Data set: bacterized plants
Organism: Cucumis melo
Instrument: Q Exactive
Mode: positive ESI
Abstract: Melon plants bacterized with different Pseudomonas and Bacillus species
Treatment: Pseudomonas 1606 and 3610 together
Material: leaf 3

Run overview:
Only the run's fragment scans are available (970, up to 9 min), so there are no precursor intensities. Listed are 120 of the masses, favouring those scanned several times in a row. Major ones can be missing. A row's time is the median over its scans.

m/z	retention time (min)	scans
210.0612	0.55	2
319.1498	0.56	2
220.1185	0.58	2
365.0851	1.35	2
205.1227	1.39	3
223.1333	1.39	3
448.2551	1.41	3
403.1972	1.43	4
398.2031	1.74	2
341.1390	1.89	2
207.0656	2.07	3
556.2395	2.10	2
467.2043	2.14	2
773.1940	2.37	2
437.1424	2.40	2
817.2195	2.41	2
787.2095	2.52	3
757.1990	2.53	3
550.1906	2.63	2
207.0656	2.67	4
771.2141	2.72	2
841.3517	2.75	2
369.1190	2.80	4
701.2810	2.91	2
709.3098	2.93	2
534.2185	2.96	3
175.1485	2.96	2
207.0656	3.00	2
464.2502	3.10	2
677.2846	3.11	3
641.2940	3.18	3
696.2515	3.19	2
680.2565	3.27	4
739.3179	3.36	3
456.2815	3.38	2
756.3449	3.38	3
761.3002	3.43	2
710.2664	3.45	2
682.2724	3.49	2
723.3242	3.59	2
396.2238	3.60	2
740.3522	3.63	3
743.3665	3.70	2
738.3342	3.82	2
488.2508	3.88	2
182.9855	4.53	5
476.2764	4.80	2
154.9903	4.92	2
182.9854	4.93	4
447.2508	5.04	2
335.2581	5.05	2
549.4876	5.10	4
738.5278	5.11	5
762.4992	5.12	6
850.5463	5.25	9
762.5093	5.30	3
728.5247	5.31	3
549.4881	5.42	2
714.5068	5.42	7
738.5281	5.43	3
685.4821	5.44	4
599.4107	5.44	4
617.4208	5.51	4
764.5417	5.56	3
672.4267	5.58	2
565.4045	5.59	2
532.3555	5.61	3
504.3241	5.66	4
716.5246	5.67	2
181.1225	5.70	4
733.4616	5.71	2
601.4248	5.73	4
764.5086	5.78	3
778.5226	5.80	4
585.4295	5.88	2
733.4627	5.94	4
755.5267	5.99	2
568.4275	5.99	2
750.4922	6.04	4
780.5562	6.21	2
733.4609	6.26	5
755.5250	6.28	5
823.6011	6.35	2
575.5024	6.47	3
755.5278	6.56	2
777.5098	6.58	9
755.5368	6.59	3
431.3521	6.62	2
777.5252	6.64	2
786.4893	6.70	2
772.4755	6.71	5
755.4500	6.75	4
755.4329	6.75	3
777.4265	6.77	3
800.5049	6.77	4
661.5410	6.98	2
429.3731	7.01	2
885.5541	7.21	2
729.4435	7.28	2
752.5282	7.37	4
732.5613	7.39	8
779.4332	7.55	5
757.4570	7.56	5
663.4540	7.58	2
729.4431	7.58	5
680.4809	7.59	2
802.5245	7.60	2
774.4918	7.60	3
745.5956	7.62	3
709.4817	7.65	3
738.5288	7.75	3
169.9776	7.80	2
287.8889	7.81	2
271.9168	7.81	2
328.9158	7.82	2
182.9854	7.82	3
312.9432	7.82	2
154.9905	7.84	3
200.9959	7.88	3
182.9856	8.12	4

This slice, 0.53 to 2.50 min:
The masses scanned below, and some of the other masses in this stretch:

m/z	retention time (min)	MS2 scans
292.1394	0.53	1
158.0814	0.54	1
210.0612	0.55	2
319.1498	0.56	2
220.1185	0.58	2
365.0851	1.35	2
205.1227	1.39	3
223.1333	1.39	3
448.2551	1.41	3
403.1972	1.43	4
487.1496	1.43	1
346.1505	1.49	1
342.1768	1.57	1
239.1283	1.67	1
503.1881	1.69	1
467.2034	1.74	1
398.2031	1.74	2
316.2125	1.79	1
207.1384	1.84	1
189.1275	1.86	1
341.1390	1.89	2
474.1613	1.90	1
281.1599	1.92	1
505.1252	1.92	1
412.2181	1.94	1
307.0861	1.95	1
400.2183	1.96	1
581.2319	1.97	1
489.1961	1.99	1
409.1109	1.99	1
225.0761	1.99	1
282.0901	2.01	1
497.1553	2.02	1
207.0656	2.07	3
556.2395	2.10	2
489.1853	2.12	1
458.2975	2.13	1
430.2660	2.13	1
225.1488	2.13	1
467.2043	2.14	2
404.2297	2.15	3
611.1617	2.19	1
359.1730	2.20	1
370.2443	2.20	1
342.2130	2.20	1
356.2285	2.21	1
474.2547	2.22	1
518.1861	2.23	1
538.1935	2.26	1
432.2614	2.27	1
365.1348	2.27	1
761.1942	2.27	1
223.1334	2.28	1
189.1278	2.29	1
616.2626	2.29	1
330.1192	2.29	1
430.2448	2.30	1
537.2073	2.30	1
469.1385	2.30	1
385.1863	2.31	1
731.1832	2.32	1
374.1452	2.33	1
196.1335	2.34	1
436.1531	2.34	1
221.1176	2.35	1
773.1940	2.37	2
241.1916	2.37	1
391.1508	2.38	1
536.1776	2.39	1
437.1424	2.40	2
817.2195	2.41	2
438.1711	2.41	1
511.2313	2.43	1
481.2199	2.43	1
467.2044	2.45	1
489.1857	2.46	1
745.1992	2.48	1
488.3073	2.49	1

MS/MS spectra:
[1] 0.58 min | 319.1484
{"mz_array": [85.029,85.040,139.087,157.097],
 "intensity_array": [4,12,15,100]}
Ranked ion formulas (unconfirmed): C17H23N2O2S+ 0.43. By mass alone: 157.097 C7H13N2O2+, 139.087 C7H11N2O+, 85.040 C3H5N2O+.

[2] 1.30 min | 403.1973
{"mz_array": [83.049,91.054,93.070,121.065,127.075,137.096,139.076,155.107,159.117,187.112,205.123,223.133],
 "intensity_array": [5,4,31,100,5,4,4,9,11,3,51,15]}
Likely formula C19H30O9 ([M+H]+, ion C19H31O9+). Confidence 0.84.
Assigned peaks: 223.133 C13H19O3+ (C6H12O6 lost); 205.123 C13H17O2+ (C6H14O7 lost); 159.117 C12H15+; 155.107 C9H15O2+; 127.075 C7H11O2+; 121.065 C8H9O+; 93.070 C7H9+; 91.054 C7H7+; 83.049 C5H7O+

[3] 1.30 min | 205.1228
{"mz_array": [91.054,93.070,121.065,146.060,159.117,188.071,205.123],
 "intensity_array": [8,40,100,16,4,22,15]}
Ion formula C13H17O2+; adduct and structure open. This scan alone may not settle the call. Confidence 0.98.
Assigned peaks: 205.123 precursor; 121.065 C8H9O+ (C5H8O lost); 93.070 C7H9+ (C6H8O2 lost); 91.054 C7H7+ (C6H10O2 lost)

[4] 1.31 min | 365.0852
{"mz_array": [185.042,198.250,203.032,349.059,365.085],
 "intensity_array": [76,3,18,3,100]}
Ion formula C15H18NaO9+; adduct and structure open. Confidence 0.91.
Ranked candidates for C15H18O9 [M+Na]+: Caffeic acid 3-glucoside, O=C(O)C=Cc1ccc(O)c(OC2OC(CO)C(O)C(O)C2O)c1: 23%; Glucocaffeic acid, O=C(O)C=Cc1ccc(OC2OC(CO)C(O)C(O)C2O)c(O)c1: 7%; O=C(O)C(=Cc1ccc(O)cc1)OC1OC(CO)C(O)C(O)C1O: 4%; not listed: 66%
Assigned peaks: 365.085 precursor; 203.032 C9H8NaO4+ (C6H10O5 lost); 185.042 C6H10NaO5+ (C9H8O4 lost)

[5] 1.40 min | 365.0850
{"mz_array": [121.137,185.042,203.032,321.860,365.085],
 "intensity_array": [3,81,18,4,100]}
Likely formula C15H18O9 ([M+Na]+, ion C15H18NaO9+). Confidence 0.71.
Ranked candidates for C15H18O9 [M+Na]+: Caffeic acid 3-glucoside, O=C(O)C=Cc1ccc(O)c(OC2OC(CO)C(O)C(O)C2O)c1: 28%; Glucocaffeic acid, O=C(O)C=Cc1ccc(OC2OC(CO)C(O)C(O)C2O)c(O)c1: 6%; O=C(O)C(=Cc1ccc(O)cc1)OC1OC(CO)C(O)C(O)C1O: 3%; not listed: 63%
Assigned peaks: 365.085 precursor; 203.032 C9H8NaO4+ (C6H10O5 lost); 185.042 C6H10NaO5+ (C9H8O4 lost)

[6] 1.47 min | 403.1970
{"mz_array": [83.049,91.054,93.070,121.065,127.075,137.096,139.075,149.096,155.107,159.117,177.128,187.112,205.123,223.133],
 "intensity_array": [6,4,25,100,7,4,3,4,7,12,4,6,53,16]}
Likely formula C19H30O9 ([M+H]+, ion C19H31O9+). Confidence 0.84.
Assigned peaks: 223.133 C13H19O3+ (C6H12O6 lost); 205.123 C13H17O2+ (C6H14O7 lost); 187.112 C13H15O+; 177.128 C12H17O+; 159.117 C12H15+; 155.107 C9H15O2+; 127.075 C7H11O2+; 121.065 C8H9O+; 93.070 C7H9+; 83.049 C5H7O+

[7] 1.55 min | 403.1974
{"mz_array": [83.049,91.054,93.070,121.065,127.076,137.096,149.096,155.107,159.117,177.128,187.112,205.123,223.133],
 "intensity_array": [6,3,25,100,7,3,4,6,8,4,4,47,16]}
Likely formula C19H30O9 ([M+H]+, ion C19H31O9+). Confidence 0.84.
Assigned peaks: 223.133 C13H19O3+ (C6H12O6 lost); 205.123 C13H17O2+ (C6H14O7 lost); 187.112 C13H15O+; 177.128 C12H17O+; 159.117 C12H15+; 155.107 C9H15O2+; 149.096 C10H13O+; 127.076 C7H11O2+; 121.065 C8H9O+; 93.070 C7H9+; 83.049 C5H7O+

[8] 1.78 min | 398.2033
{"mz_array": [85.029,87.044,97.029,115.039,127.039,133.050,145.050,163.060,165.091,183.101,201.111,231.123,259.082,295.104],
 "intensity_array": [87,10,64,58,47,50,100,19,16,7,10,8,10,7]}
Tentatively C=C(C)CCOC1OC(COC2OCC(O)C(O)C2O)C(O)C(O)C1O or a related isomer (C16H28O10, [M+NH4]+). Confidence 0.52. Class: Fatty Acyls.
Ranked candidates for C16H28O10 [M+NH4]+: C=C(C)CCOC1OC(COC2OCC(O)C(O)C2O)C(O)C(O)C1O: 8%; C=C(C)CCOC1OC(COC2OC(CO)C(O)C2O)C(O)C(O)C1O: 5%; CCC=CCOC1OC(COC2OCC(O)C(O)C2O)C(O)C(O)C1O: 5%; not listed: 82%
Assigned peaks: 295.104 C11H19O9+ (C5H13NO lost); 231.123 C11H19O5+ (C5H13NO5 lost); 183.101 C10H15O3+; 165.091 C10H13O2+; 163.060 C6H11O5+; 145.050 C6H9O4+; 133.050 C5H9O4+; 127.039 C6H7O3+; 115.039 C5H7O3+; 97.029 C5H5O2+; 87.044 C4H7O2+; 85.029 C4H5O2+

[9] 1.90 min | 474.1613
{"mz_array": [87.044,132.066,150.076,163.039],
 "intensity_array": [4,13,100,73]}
Ion formula C20H28NO12+; adduct and structure open. Confidence 1.00.
Assigned peaks: 163.039 C9H7O3+; 150.076 C5H12NO4+; 132.066 C5H10NO3+

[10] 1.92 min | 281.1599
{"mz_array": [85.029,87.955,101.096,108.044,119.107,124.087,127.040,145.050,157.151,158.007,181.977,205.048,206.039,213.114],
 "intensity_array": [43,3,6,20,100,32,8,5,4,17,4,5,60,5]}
Likely formula C12H24O7 ([M+H]+, ion C12H25O7+). Confidence 0.98.
Assigned peaks: 145.050 C6H9O4+; 127.040 C6H7O3+; 119.107 C6H15O2+ (C6H10O5 lost); 101.096 C6H13O+ (C6H12O6 lost); 85.029 C4H5O2+

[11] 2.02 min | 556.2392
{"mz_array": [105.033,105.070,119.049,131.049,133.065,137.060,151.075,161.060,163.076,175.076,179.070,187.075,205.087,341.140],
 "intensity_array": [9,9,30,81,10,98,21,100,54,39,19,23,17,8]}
Tentatively COc1cc(C(OC2OC(CO)C(O)C(O)C2O)C(CO)Oc2ccc(C=CCO)cc2OC)ccc1O or a related isomer (C26H34O12, [M+NH4]+). Confidence 0.53.
Assigned peaks: 205.087 C12H13O3+; 187.075 C12H11O2+; 179.070 C10H11O3+; 175.076 C11H11O2+; 163.076 C10H11O2+; 161.060 C10H9O2+; 151.075 C9H11O2+; 137.060 C8H9O2+; 133.065 C9H9O+; 131.049 C9H7O+; 119.049 C8H7O+; 105.070 C8H9+; 105.033 C7H5O+

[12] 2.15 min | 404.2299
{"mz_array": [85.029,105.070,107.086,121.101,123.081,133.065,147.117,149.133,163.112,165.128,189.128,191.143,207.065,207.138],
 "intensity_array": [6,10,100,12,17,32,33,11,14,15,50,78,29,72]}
Likely formula C19H30O8 ([M+NH4]+, ion C19H34NO8+). Confidence 0.81.
Assigned peaks: 207.138 C13H19O2+ (C6H15NO6 lost); 207.065 C11H11O4+; 191.143 C13H19O+; 189.128 C13H17O+; 165.128 C11H17O+; 163.112 C11H15O+; 149.133 C11H17+; 147.117 C11H15+; 133.065 C9H9O+; 123.081 C8H11O+; 121.101 C9H13+; 107.086 C8H11+; 105.070 C8H9+; 85.029 C4H5O2+

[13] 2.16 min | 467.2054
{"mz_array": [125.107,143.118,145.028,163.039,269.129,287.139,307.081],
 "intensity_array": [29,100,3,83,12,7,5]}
Best ion formula, uncertain: C22H31N2O9+. Confidence 0.68.
Assigned peaks: 307.081 C15H15O7+ (C7H16N2O2 lost); 287.139 C16H19N2O3+ (C6H12O6 lost); 269.129 C16H17N2O2+ (C6H14O7 lost); 163.039 C9H7O3+; 143.118 C7H15N2O+; 125.107 C7H13N2+

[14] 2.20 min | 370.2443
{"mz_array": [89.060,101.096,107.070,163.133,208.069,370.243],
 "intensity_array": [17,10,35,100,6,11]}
Ranked ion formulas (unconfirmed): C16H36NO8+ 0.66. Top candidate: [M+NH4]+ of C16H32O8. Assuming C16H36NO8+: peaks explained: 163.133 C8H19O3+, 107.070 C4H11O3+, 101.096 C6H13O+, 89.060 C4H9O2+.

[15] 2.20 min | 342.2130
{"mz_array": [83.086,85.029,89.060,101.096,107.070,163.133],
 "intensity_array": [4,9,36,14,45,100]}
Likely CCCCOCCOCCOC1OC(CO)C(O)C(O)C1O or a close isomer (C14H28O8, [M+NH4]+). Confidence 0.74. Class: Organooxygen compounds.
Assigned peaks: 163.133 C8H19O3+ (C6H13NO5 lost); 107.070 C4H11O3+; 101.096 C6H13O+; 89.060 C4H9O2+; 85.029 C4H5O2+

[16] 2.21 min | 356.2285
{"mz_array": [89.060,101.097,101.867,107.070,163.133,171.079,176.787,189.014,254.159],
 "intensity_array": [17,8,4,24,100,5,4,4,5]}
Best ion formula, uncertain: C15H34NO8+. Confidence 0.70.
Assigned peaks: 163.133 C8H19O3+ (C7H15NO5 lost); 107.070 C4H11O3+; 101.097 C6H13O+; 89.060 C4H9O2+

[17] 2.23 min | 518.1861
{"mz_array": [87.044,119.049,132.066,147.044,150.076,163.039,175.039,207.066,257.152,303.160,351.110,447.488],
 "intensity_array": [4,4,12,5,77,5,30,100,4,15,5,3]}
Ion formula C22H32NO13+; adduct and structure open. Confidence 0.93.
Assigned peaks: 303.160 C18H23O4+; 207.066 C11H11O4+; 175.039 C10H7O3+; 163.039 C9H7O3+; 150.076 C5H12NO4+; 147.044 C9H7O2+

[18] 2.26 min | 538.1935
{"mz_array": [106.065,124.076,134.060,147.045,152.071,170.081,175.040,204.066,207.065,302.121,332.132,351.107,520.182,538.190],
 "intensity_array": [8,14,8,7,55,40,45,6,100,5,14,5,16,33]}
Likely formula C25H31NO12 ([M+H]+, ion C25H32NO12+). Confidence 0.93.
Ranked candidates for C25H31NO12 [M+H]+: COc1cc(C=CC(=O)OCC2OC(OCc3cnc(C)c(O)c3CO)C(O)C(O)C2O)cc(OC)c1O (in silico): 19%; not listed: 81%
Assigned peaks: 538.190 precursor; 520.182 C25H30NO11+ (H2O lost); 351.107 C17H19O8+ (C8H13NO4 lost); 207.065 C11H11O4+; 204.066 C11H10NO3+; 175.040 C10H7O3+; 170.081 C8H12NO3+; 152.071 C8H10NO2+; 147.045 C9H7O2+; 134.060 C8H8NO+; 124.076 C7H10NO+; 106.065 C7H8N+

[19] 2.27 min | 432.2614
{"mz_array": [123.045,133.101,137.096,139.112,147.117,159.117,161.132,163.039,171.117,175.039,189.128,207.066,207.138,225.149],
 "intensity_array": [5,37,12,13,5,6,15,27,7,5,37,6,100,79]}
Ranked ion formulas (unconfirmed): C21H38NO8+ 0.24. By mass alone: 171.117 C13H15+, 161.132 C12H17+, 159.117 C12H15+, 147.117 C11H15+, 139.112 C9H15O+, 137.096 C9H13O+, 133.101 C10H13+, 123.045 C7H7O2+.

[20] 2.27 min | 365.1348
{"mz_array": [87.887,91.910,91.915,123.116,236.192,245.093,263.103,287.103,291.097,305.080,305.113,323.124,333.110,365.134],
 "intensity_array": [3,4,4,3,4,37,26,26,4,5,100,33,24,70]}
Likely formula C17H20N2O7 ([M+H]+, ion C17H21N2O7+). Confidence 0.88.
Assigned peaks: 365.134 precursor; 333.110 C16H17N2O6+ (CH4O lost); 323.124 C15H19N2O6+ (C2H2O lost); 305.113 C15H17N2O5+ (C2H4O2 lost); 287.103 C15H15N2O4+ (C2H6O3 lost); 263.103 C13H15N2O4+ (C4H6O3 lost); 245.093 C13H13N2O3+ (C4H8O4 lost)

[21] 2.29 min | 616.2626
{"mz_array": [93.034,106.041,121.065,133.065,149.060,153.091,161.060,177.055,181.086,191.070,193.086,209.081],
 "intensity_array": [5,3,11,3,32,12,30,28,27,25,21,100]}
Tentatively COc1cc(C=CCO)cc(OC)c1OC(CO)C(O)c1cc(OC)c(OC2OC(CO)C(O)C(O)C2O)c(OC)c1 or a related isomer (C28H38O14, [M+NH4]+). Confidence 0.52. Class: Lignan glycosides.
Ranked candidates for C28H38O14 [M+NH4]+: COc1cc(C=CCO)cc(OC)c1OC(CO)C(O)c1cc(OC)c(OC2OC(CO)C(O)C(O)C2O)c(OC)c1: 11%; COc1cc(C(O)C(COC2OC(CO)C(O)C(O)C2O)Oc2c(OC)cc(C=CCO)cc2OC)cc(OC)c1O: 9%; COc1cc(C(O)C(CO)Oc2c(OC)cc(C=CCOC3OC(CO)C(O)C(O)C3O)cc2OC)cc(OC)c1O: 4%; COc1cc(C(O)C(COC2C(O)OC(CO)C(O)C2O)Oc2c(OC)cc(C=CCO)cc2OC)cc(OC)c1O: 3%; not listed: 73%
Assigned peaks: 209.081 C11H13O4+; 193.086 C11H13O3+; 191.070 C11H11O3+; 181.086 C10H13O3+; 177.055 C10H9O3+; 161.060 C10H9O2+; 153.091 C9H13O2+; 149.060 C9H9O2+; 121.065 C8H9O+; 93.034 C6H5O+

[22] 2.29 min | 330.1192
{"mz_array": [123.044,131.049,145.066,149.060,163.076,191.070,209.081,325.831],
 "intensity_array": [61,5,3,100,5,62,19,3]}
Ion formula C14H20NO8+; adduct and structure open. Confidence 0.99.
Assigned peaks: 209.081 C11H13O4+ (C3H7NO4 lost); 191.070 C11H11O3+ (C3H9NO5 lost); 163.076 C10H11O2+ (C4H9NO6 lost); 149.060 C9H9O2+ (C5H11NO6 lost); 131.049 C9H7O+ (C5H13NO7 lost); 123.044 C7H7O2+

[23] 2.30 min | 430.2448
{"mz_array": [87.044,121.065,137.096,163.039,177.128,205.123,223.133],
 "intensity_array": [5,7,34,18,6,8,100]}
Best ion formula, uncertain: C21H36NO8+. Confidence 0.66.
Assigned peaks: 223.133 C13H19O3+; 205.123 C13H17O2+; 177.128 C12H17O+; 163.039 C9H7O3+; 137.096 C9H13O+; 121.065 C8H9O+; 87.044 C4H7O2+

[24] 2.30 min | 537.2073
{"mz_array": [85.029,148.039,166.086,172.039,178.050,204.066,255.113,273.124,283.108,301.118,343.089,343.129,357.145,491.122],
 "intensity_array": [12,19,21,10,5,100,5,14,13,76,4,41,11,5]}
Best ion formula, uncertain: C25H33N2O11+. Confidence 0.70.
Assigned peaks: 357.145 C19H21N2O5+ (C6H12O6 lost); 343.129 C18H19N2O5+ (C7H14O6 lost); 301.118 C16H17N2O4+; 283.108 C16H15N2O3+; 273.124 C15H17N2O3+; 255.113 C15H15N2O2+; 204.066 C11H10NO3+; 178.050 C9H8NO3+; 172.039 C10H6NO2+; 166.086 C9H12NO2+; 148.039 C8H6NO2+; 85.029 C4H5O2+

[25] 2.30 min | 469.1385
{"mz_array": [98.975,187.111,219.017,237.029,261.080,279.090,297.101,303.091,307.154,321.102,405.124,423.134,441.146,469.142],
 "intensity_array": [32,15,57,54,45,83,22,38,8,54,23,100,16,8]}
Ranked ion formulas (unconfirmed): C19H25N4O8S+ 0.08. Neutral losses: CH2O2 to 423.134, CH2O2 + H2O to 405.124.

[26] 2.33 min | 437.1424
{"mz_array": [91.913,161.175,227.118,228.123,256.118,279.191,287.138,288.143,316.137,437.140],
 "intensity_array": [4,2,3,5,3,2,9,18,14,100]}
Unassigned.

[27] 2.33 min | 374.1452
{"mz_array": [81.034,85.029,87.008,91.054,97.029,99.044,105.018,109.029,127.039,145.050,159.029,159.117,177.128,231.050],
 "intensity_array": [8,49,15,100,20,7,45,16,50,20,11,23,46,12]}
Tentatively O=C(O)CC(=O)OCC1OC(OCc2ccccc2)C(O)C(O)C1O or a related isomer (C16H20O9, [M+NH4]+). Confidence 0.64.
Assigned peaks: 231.050 C9H11O7+ (C7H13NO2 lost); 177.128 C12H17O+ (C4H7NO8 lost); 159.117 C12H15+; 159.029 C6H7O5+; 145.050 C6H9O4+; 127.039 C6H7O3+; 109.029 C6H5O2+; 105.018 C3H5O4+; 99.044 C5H7O2+; 97.029 C5H5O2+; 91.054 C7H7+; 87.008 C3H3O3+; 85.029 C4H5O2+; 81.034 C5H5O+

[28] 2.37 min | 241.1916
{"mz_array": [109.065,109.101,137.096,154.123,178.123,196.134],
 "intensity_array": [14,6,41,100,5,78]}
Likely formula C13H24N2O2 ([M+H]+, ion C13H25N2O2+). Confidence 0.83.
Assigned peaks: 196.134 C11H18NO2+ (C2H7N lost); 178.123 C11H16NO+; 154.123 C9H16NO+ (C4H9NO lost); 137.096 C9H13O+ (C4H12N2O lost); 109.101 C8H13+ (C5H12N2O2 lost); 109.065 C7H9O+ (C6H16N2O lost)

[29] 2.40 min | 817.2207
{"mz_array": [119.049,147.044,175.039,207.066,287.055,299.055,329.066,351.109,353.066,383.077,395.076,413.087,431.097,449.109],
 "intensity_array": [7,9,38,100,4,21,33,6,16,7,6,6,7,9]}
Tentatively 7-O-(6-sinapoylglucosyl)isoorientin, COc1cc(C=CC(=O)OCC2OC(Oc3cc4oc(-c5ccc(O)c(O)c5)cc(=O)c4c(O)c3C3OC(CO)C(O)C(O)C3O)C(O)C(O)C2O)cc(OC)c1O or a related isomer (C38H40O20, [M+H]+). Confidence 0.53. Class: Flavonoids.
Ranked candidates for C38H40O20 [M+H]+: 7-O-(6-sinapoylglucosyl)isoorientin, COc1cc(C=CC(=O)OCC2OC(Oc3cc4oc(-c5ccc(O)c(O)c5)cc(=O)c4c(O)c3C3OC(CO)C(O)C(O)C3O)C(O)C(O)C2O)cc(OC)c1O: 27%; not listed: 73%
Assigned peaks: 449.109 C21H21O11+; 431.097 C21H19O10+; 413.087 C21H17O9+; 395.076 C21H15O8+; 383.077 C20H15O8+; 353.066 C19H13O7+; 351.109 C17H19O8+; 329.066 C17H13O7+; 299.055 C16H11O6+; 207.066 C11H11O4+; 175.039 C10H7O3+; 147.044 C9H7O2+; 119.049 C8H7O+

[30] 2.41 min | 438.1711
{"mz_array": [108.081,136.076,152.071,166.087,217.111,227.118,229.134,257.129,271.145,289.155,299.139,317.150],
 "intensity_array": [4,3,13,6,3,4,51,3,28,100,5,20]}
Ranked ion formulas (unconfirmed): C20H28N3O6S+ 0.16. By mass alone: 166.087 C9H12NO2+, 152.071 C8H10NO2+.

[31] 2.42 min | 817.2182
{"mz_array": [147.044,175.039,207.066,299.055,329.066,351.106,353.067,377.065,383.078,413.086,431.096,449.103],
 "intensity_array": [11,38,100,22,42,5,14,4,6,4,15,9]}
Tentatively 7-O-(6-sinapoylglucosyl)isoorientin, COc1cc(C=CC(=O)OCC2OC(Oc3cc4oc(-c5ccc(O)c(O)c5)cc(=O)c4c(O)c3C3OC(CO)C(O)C(O)C3O)C(O)C(O)C2O)cc(OC)c1O or a related isomer (C38H40O20, [M+H]+). Confidence 0.53. Class: Flavonoids.
Ranked candidates for C38H40O20 [M+H]+: 7-O-(6-sinapoylglucosyl)isoorientin, COc1cc(C=CC(=O)OCC2OC(Oc3cc4oc(-c5ccc(O)c(O)c5)cc(=O)c4c(O)c3C3OC(CO)C(O)C(O)C3O)C(O)C(O)C2O)cc(OC)c1O: 27%; not listed: 73%
Assigned peaks: 449.103 C28H17O6+; 431.096 C21H19O10+; 413.086 C21H17O9+; 383.078 C20H15O8+; 377.065 C21H13O7+; 353.067 C19H13O7+; 329.066 C17H13O7+; 299.055 C16H11O6+; 207.066 C11H11O4+; 175.039 C10H7O3+; 147.044 C9H7O2+

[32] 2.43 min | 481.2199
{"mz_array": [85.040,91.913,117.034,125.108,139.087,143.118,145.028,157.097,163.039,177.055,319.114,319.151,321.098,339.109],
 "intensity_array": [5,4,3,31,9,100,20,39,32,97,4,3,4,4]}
Ranked ion formulas (unconfirmed): C23H33N2O9+ 0.14. By mass alone: 157.097 C7H13N2O2+, 143.118 C7H15N2O+, 139.087 C7H11N2O+, 125.108 C7H13N2+.

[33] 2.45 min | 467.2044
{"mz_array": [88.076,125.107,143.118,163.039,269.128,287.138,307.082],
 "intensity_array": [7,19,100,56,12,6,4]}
Best ion formula, uncertain: C22H31N2O9+. Confidence 0.68.
Assigned peaks: 307.082 C15H15O7+ (C7H16N2O2 lost); 269.128 C16H17N2O2+ (C6H14O7 lost); 163.039 C9H7O3+; 143.118 C7H15N2O+; 125.107 C7H13N2+; 88.076 C4H10NO+

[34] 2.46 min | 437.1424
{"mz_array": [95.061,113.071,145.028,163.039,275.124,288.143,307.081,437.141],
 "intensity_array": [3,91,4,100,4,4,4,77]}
Ranked ion formulas (unconfirmed): C17H21N6O8+ 0.32. By mass alone: 113.071 C5H9N2O+.

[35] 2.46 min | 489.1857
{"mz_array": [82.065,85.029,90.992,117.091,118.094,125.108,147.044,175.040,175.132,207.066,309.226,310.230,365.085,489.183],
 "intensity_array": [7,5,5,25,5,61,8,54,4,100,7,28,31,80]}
By mass alone: 125.108 C7H13N2+, 117.091 C6H13O2+, 82.065 C5H8N+.

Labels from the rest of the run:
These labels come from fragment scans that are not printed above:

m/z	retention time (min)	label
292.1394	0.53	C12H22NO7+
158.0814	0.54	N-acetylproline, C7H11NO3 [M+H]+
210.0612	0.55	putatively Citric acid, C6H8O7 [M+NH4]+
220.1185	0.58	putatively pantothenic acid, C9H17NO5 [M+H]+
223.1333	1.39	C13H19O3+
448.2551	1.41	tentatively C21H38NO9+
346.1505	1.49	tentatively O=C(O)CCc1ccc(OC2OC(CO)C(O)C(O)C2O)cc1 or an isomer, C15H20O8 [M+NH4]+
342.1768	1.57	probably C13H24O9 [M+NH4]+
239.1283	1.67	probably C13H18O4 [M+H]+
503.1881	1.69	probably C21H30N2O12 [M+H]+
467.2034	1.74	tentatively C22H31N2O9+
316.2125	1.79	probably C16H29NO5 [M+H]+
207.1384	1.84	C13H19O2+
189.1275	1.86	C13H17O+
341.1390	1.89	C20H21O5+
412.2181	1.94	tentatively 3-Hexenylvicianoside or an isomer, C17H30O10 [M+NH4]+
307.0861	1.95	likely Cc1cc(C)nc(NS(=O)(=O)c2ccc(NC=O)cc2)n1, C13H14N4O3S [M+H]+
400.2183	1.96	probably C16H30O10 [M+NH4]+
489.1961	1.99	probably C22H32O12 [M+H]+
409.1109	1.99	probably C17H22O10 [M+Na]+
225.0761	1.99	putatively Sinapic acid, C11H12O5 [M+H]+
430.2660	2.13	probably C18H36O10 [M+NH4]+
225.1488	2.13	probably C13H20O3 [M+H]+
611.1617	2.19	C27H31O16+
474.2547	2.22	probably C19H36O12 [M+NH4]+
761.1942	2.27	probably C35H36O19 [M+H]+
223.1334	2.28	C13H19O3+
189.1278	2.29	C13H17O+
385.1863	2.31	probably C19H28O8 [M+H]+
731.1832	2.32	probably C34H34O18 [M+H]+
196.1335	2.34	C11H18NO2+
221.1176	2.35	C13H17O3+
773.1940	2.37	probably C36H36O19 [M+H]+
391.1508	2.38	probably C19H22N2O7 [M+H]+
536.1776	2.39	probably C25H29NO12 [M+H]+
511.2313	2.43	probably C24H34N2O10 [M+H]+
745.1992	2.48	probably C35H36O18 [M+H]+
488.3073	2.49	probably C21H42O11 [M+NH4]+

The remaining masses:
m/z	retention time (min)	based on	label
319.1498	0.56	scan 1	unassigned
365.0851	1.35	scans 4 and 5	probably C15H18O9 [M+Na]+
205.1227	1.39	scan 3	probably C13H17O2+
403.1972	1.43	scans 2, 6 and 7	probably C19H30O9 [M+H]+
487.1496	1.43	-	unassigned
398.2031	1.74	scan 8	tentatively C=C(C)CCOC1OC(COC2OCC(O)C(O)C2O)C(O)C(O)C1O or an isomer, C16H28O10 [M+NH4]+
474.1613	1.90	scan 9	C20H28NO12+
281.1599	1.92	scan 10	probably C12H24O7 [M+H]+
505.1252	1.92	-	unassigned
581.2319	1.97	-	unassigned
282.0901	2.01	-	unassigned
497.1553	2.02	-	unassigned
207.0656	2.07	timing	probably [M+H-H2O]+ of the molecule that gives 225.0761 (putatively Sinapic acid)
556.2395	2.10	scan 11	tentatively COc1cc(C(OC2OC(CO)C(O)C(O)C2O)C(CO)Oc2ccc(C=CCO)cc2OC)ccc1O or an isomer, C26H34O12 [M+NH4]+
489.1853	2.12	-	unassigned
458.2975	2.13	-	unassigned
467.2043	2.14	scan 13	tentatively C22H31N2O9+
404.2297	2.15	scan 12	probably C19H30O8 [M+NH4]+
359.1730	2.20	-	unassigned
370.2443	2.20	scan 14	unassigned
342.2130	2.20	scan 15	likely CCCCOCCOCCOC1OC(CO)C(O)C(O)C1O or an isomer, C14H28O8 [M+NH4]+, usually a lab contaminant
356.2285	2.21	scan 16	tentatively C15H34NO8+
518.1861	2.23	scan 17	C22H32NO13+
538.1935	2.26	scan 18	probably C25H31NO12 [M+H]+
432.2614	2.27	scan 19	unassigned
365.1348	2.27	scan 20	probably C17H20N2O7 [M+H]+
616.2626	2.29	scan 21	tentatively COc1cc(C=CCO)cc(OC)c1OC(CO)C(O)c1cc(OC)c(OC2OC(CO)C(O)C(O)C2O)c(OC)c1 or an isomer, C28H38O14 [M+NH4]+
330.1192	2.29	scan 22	C14H20NO8+
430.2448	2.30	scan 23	tentatively C21H36NO8+
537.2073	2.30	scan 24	tentatively C25H33N2O11+
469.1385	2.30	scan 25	unassigned
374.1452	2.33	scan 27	tentatively O=C(O)CC(=O)OCC1OC(OCc2ccccc2)C(O)C(O)C1O or an isomer, C16H20O9 [M+NH4]+
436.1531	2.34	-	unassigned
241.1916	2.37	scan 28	probably C13H24N2O2 [M+H]+
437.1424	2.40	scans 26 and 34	unassigned
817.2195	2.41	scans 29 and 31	tentatively 7-O-(6-sinapoylglucosyl)isoorientin or an isomer, C38H40O20 [M+H]+
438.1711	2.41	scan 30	unassigned
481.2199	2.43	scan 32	unassigned
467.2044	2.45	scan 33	tentatively C22H31N2O9+
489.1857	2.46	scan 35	unassigned

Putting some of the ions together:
- At 1.99 min, 2 masses probably come from one molecule, putatively Sinapic acid (C11H12O5): 225.0761 [M+H]+ and 207.0656 [M+H-H2O]+.